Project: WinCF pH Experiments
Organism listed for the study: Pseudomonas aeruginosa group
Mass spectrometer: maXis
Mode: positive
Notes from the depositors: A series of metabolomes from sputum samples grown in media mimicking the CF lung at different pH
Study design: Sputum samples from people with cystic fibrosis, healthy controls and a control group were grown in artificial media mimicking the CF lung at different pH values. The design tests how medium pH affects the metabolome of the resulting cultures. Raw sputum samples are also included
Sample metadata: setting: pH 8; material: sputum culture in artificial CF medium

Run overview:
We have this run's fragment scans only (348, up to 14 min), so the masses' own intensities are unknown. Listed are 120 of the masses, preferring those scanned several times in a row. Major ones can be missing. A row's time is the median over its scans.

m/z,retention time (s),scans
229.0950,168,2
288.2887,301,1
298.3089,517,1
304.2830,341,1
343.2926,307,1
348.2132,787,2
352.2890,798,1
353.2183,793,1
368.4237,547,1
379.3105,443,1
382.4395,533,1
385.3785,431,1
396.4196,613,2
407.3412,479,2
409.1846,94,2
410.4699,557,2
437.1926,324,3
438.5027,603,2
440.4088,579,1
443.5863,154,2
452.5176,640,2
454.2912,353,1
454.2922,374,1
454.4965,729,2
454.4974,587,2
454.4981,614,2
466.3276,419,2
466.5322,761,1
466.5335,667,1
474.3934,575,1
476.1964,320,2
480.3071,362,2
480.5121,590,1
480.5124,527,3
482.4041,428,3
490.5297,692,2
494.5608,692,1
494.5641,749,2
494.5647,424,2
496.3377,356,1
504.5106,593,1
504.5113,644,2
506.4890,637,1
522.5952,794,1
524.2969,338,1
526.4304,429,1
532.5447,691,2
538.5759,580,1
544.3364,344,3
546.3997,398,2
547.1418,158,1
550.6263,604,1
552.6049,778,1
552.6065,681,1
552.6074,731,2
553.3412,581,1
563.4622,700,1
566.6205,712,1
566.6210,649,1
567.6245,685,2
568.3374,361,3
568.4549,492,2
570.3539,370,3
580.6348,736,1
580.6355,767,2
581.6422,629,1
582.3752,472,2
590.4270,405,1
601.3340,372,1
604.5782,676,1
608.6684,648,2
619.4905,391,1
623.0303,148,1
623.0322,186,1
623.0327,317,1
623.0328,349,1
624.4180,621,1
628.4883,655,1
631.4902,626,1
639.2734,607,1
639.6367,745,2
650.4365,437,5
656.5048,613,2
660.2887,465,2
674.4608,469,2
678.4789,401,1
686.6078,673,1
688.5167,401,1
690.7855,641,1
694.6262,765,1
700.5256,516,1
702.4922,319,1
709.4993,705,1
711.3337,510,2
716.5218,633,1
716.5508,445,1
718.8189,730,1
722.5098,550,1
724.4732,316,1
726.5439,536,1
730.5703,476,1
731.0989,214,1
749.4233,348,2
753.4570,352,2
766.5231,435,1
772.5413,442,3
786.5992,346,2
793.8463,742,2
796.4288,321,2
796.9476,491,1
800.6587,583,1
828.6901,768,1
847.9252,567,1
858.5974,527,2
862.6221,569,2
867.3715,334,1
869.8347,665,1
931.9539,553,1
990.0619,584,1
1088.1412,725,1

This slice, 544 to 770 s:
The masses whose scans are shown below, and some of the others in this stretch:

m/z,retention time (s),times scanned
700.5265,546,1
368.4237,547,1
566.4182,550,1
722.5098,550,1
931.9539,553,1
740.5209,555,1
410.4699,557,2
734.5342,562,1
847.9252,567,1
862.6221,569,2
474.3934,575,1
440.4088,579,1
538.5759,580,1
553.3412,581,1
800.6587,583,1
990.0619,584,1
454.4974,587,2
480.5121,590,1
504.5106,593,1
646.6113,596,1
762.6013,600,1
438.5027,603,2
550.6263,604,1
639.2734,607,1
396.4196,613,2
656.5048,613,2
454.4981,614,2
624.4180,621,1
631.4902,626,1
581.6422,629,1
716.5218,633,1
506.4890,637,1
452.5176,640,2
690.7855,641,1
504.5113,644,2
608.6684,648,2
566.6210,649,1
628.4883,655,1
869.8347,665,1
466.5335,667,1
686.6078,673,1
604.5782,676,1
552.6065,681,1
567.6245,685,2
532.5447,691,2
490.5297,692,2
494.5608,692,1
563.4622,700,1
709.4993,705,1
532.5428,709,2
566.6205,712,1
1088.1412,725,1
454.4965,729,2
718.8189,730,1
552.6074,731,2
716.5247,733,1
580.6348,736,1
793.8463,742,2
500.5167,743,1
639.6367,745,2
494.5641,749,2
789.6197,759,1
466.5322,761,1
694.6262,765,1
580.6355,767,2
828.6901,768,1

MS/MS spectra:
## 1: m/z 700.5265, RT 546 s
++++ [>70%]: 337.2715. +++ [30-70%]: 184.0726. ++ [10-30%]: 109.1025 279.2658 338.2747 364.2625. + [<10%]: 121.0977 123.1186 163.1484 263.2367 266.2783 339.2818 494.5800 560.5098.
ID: Ion formula C39H75NO7P+; adduct and structure open. Class: Glycerophospholipids.
Fragment ions: 163.1484 C12H19+; 263.2367 C18H31O+; 337.2715 C21H37O3+

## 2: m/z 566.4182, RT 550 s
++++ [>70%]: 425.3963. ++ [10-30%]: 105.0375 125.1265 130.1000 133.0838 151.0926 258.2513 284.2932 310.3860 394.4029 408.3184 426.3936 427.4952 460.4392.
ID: LPE 24:0, C29H60NO7P, [M+H]+; lysophosphatidylethanolamine by its class-specific fragments.
Fragment ions: 284.2932 C18H38NO+; 394.4029 C26H52NO+; 425.3963 C27H53O3+; 426.3936 C26H52NO3+

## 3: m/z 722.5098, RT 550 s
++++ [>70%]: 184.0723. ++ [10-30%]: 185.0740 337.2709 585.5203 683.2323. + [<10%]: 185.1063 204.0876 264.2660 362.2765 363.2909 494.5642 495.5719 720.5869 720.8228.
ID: Ion formula C39H74NNaO7P+; adduct and structure open. Class: Glycerophospholipids. This ion alone may not settle the call.
Fragment ions: 264.2660 C16H35NNa+; 337.2709 C19H38NaO3+; 363.2909 C23H39O3+; 494.5642 C34H72N+; 585.5203 C37H70NaO3+

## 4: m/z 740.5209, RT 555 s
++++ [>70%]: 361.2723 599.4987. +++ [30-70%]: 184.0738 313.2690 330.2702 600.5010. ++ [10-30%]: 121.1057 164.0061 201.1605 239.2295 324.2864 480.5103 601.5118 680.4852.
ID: Ion formula C41H75NO8P+; adduct and structure open. Class: Glycerophospholipids.
Fragment ions: 361.2723 C23H37O3+; 480.5103 C32H66NO+; 599.4987 C39H67O4+; 600.5010 C38H66NO4+

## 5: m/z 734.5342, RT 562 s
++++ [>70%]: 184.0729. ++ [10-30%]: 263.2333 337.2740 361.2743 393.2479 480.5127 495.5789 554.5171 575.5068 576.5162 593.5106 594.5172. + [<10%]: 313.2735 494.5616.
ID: Best ion formula, uncertain: C39H77NO9P+. Class: Glycerophospholipids.
Fragment ions: 313.2735 C19H37O3+; 337.2740 C21H37O3+; 361.2743 C23H37O3+; 480.5127 C32H66NO+; 576.5162 C33H70NO6+; 593.5106 C37H69O5+

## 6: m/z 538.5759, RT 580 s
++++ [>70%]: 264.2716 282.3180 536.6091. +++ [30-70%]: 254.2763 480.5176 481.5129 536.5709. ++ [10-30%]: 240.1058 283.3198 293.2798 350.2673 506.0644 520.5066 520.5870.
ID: Unknown.

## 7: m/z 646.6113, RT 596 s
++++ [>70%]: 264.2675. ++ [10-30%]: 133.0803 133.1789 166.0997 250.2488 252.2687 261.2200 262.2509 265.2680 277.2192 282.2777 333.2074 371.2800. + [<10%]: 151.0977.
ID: Fragments are those of a ceramide. Mass fits Cer 18:1;O2/24:2, C42H79NO3, as [M+H]+. Double-bond positions are not determined.
Fragment ions: 166.0997 C10H14O2+•; 252.2687 C17H34N+; 261.2200 C18H29O+; 262.2509 C18H32N+; 264.2675 C18H34N+; 282.2777 C18H36NO+

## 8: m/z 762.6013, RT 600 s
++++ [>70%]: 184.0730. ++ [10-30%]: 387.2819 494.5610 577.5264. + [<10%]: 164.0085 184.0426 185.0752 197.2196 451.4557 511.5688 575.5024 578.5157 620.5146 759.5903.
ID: Level 3: PC 34:0 | C42H84NO8P | [M+H]+.
Fragment ions: 578.5157 C36H68NO4+

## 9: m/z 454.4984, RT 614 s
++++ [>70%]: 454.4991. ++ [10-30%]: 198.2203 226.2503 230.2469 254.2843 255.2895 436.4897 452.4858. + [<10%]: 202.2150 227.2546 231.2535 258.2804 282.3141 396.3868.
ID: Ion formula C30H64NO+; adduct and structure open. This scan alone may not settle the call.

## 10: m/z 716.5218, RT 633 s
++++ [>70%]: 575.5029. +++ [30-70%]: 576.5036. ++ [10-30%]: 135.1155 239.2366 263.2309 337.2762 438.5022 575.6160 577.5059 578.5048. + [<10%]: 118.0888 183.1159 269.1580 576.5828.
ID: phosphatidylethanolamine; PE 34:2; C39H74NO8P; [M+H]+.
Fragment ions: 183.1159 C14H15+; 239.2366 C16H31O+; 337.2762 C24H35N+•; 438.5022 C30H64N+; 575.5029 C37H67O4+

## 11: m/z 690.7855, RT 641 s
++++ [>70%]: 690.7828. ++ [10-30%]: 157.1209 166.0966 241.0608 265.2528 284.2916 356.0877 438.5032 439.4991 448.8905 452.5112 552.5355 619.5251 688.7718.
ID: Best ion formula, uncertain: C48H100N+. Some main peaks are unassigned, so the spectrum may be mixed.

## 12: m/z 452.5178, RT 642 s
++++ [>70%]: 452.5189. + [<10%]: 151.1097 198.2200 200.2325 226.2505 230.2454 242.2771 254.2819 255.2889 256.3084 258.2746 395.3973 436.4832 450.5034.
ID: Best ion formula, uncertain: C31H66N+. This scan alone may not settle the call.

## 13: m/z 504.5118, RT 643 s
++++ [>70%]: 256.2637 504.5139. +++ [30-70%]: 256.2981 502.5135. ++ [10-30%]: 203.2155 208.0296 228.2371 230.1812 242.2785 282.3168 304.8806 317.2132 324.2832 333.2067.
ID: Best ion formula, uncertain: C32H67NNaO+. This ion alone may not settle the call. Some main peaks are unassigned, so the spectrum may be mixed.

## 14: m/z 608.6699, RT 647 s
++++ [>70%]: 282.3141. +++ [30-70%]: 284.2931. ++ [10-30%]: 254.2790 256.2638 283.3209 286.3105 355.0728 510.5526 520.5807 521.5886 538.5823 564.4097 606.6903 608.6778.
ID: Best ion formula, uncertain: C41H86NO+.
Fragment ions: 256.2638 C16H34NO+; 282.3141 C19H40N+; 284.2931 C18H38NO+; 286.3105 C18H40NO+; 520.5807 C36H74N+

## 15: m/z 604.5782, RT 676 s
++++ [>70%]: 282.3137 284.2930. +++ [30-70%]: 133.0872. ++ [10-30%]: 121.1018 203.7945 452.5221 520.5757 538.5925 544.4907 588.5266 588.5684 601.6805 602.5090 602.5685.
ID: Best ion formula, uncertain: C38H79KNO+. This ion alone may not settle the call.

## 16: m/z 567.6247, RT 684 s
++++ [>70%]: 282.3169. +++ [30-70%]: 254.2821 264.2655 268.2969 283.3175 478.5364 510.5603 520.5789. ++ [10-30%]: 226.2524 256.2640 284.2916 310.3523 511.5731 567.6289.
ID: Best ion formula, uncertain: C38H80NO+. The selected precursor is its M+1 isotope peak.

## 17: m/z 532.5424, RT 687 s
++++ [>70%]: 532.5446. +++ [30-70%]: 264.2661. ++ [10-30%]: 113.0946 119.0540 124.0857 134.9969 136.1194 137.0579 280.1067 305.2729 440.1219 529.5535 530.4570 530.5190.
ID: Best ion formula, uncertain: C36H70NO+. This scan alone may not settle the call.

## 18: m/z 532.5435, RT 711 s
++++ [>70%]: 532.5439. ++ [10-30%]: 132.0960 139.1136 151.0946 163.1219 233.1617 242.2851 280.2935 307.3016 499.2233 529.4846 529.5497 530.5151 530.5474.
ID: Best ion formula, uncertain: C34H71NNaO+. This ion alone may not settle the call. Some main peaks are unassigned, so the spectrum may be mixed.

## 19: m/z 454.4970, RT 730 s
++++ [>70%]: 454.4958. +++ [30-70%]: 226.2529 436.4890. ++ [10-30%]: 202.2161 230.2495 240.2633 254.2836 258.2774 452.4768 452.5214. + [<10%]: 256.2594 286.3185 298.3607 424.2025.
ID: Best ion formula, uncertain: C30H64NO+.

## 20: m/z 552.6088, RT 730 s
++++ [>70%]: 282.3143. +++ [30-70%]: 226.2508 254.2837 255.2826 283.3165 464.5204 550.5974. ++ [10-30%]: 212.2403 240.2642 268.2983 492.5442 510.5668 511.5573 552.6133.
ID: Best ion formula, uncertain: C37H78NO+. This scan alone may not settle the call.

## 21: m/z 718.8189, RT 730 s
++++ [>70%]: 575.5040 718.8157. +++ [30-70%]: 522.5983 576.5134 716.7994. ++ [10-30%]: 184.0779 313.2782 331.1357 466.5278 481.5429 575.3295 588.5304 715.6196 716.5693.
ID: Unassigned.

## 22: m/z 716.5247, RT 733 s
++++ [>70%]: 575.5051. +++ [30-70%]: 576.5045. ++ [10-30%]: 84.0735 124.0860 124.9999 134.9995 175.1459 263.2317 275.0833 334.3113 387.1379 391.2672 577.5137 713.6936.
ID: [M+H]+ of PE 34:2, C39H74NO8P (rule-based lipid annotation).
Fragment ions: 275.0833 C15H16O3P+; 334.3113 C22H40NO+; 575.5051 C37H67O4+

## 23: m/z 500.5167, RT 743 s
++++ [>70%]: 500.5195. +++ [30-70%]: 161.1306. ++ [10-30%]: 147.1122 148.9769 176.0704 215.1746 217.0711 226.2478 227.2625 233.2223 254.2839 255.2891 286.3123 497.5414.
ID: By mass alone: 147.1122 C6H15N2O2+.

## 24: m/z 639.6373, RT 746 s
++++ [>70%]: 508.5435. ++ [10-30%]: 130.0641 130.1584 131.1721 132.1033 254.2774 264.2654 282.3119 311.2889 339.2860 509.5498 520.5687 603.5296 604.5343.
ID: By mass alone: 130.1584 C8H20N+. Candidate ion formulas, none certain: C40H83N2O3+ 0.09.

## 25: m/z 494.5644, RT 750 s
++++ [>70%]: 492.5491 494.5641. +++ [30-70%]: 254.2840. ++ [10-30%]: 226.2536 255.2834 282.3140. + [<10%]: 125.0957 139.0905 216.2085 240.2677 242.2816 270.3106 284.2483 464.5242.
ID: Best ion formula, uncertain: C34H72N+.

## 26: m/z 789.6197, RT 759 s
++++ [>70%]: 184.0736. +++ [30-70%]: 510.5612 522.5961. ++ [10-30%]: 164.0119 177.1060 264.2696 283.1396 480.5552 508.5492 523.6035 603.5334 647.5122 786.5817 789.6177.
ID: Best ion formula, uncertain: C44H87NO8P+. The selected precursor is its M+1 isotope peak.

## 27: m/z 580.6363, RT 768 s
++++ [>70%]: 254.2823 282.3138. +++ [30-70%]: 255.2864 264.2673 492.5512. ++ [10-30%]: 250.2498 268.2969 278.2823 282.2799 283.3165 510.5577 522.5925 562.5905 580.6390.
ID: Best ion formula, uncertain: C39H82NO+. This scan alone may not settle the call.
Fragment ions: 254.2823 C17H36N+; 282.3138 C19H40N+; 492.5512 C34H70N+; 510.5577 C34H72NO+; 580.6390 C39H82NO+ precursor

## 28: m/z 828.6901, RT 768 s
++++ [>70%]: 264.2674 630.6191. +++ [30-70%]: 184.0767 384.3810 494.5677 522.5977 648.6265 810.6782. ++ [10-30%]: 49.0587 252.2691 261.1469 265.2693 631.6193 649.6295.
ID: Precursor loses H2O to 810.6782, C6H12O6 to 648.6265. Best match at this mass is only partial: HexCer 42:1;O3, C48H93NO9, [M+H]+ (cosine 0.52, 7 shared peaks).

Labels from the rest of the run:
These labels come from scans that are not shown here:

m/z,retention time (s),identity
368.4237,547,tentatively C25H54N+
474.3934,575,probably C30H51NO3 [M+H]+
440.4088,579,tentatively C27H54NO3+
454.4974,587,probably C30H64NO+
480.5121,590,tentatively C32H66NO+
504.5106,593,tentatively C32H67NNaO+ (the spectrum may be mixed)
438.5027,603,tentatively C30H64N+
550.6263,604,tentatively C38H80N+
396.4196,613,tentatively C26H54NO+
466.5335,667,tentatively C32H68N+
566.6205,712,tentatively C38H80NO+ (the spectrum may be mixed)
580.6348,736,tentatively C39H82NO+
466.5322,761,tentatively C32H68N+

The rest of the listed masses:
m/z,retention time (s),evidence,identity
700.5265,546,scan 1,C39H75NO7P+
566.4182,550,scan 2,"LPE 24:0, C29H60NO7P [M+H]+"
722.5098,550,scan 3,probably C39H74NNaO7P+
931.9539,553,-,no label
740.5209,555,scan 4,C41H75NO8P+
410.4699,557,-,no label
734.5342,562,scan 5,tentatively C39H77NO9P+
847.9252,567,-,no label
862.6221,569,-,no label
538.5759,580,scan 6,no label
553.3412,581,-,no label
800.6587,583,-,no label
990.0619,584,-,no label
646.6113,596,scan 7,"Cer 18:1;O2/24:2, C42H79NO3 [M+H]+"
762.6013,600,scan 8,"PC 34:0, C42H84NO8P [M+H]+"
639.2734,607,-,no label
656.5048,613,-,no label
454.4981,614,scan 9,probably C30H64NO+
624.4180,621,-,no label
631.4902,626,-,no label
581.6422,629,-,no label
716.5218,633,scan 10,"PE 34:2, C39H74NO8P [M+H]+"
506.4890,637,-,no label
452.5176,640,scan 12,tentatively C31H66N+
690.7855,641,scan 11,tentatively C48H100N+ (the spectrum may be mixed)
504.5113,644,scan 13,tentatively C32H67NNaO+ (the spectrum may be mixed)
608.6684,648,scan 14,tentatively C41H86NO+
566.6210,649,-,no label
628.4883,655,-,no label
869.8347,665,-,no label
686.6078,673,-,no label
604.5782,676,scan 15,tentatively C38H79KNO+
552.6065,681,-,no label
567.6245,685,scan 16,perhaps an isotope peak of C38H80NO+
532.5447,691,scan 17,tentatively C36H70NO+
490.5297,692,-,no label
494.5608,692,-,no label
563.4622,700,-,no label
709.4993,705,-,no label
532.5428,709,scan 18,tentatively C34H71NNaO+ (the spectrum may be mixed)
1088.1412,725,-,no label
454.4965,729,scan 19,tentatively C30H64NO+
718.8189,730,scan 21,no label
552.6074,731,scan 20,tentatively C37H78NO+
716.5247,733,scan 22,"PE 34:2, C39H74NO8P [M+H]+"
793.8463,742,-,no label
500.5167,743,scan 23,no label
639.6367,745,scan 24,no label
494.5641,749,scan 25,tentatively C34H72N+
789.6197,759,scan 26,perhaps an isotope peak of C44H87NO8P+
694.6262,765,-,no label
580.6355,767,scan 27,tentatively C39H82NO+
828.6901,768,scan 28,no label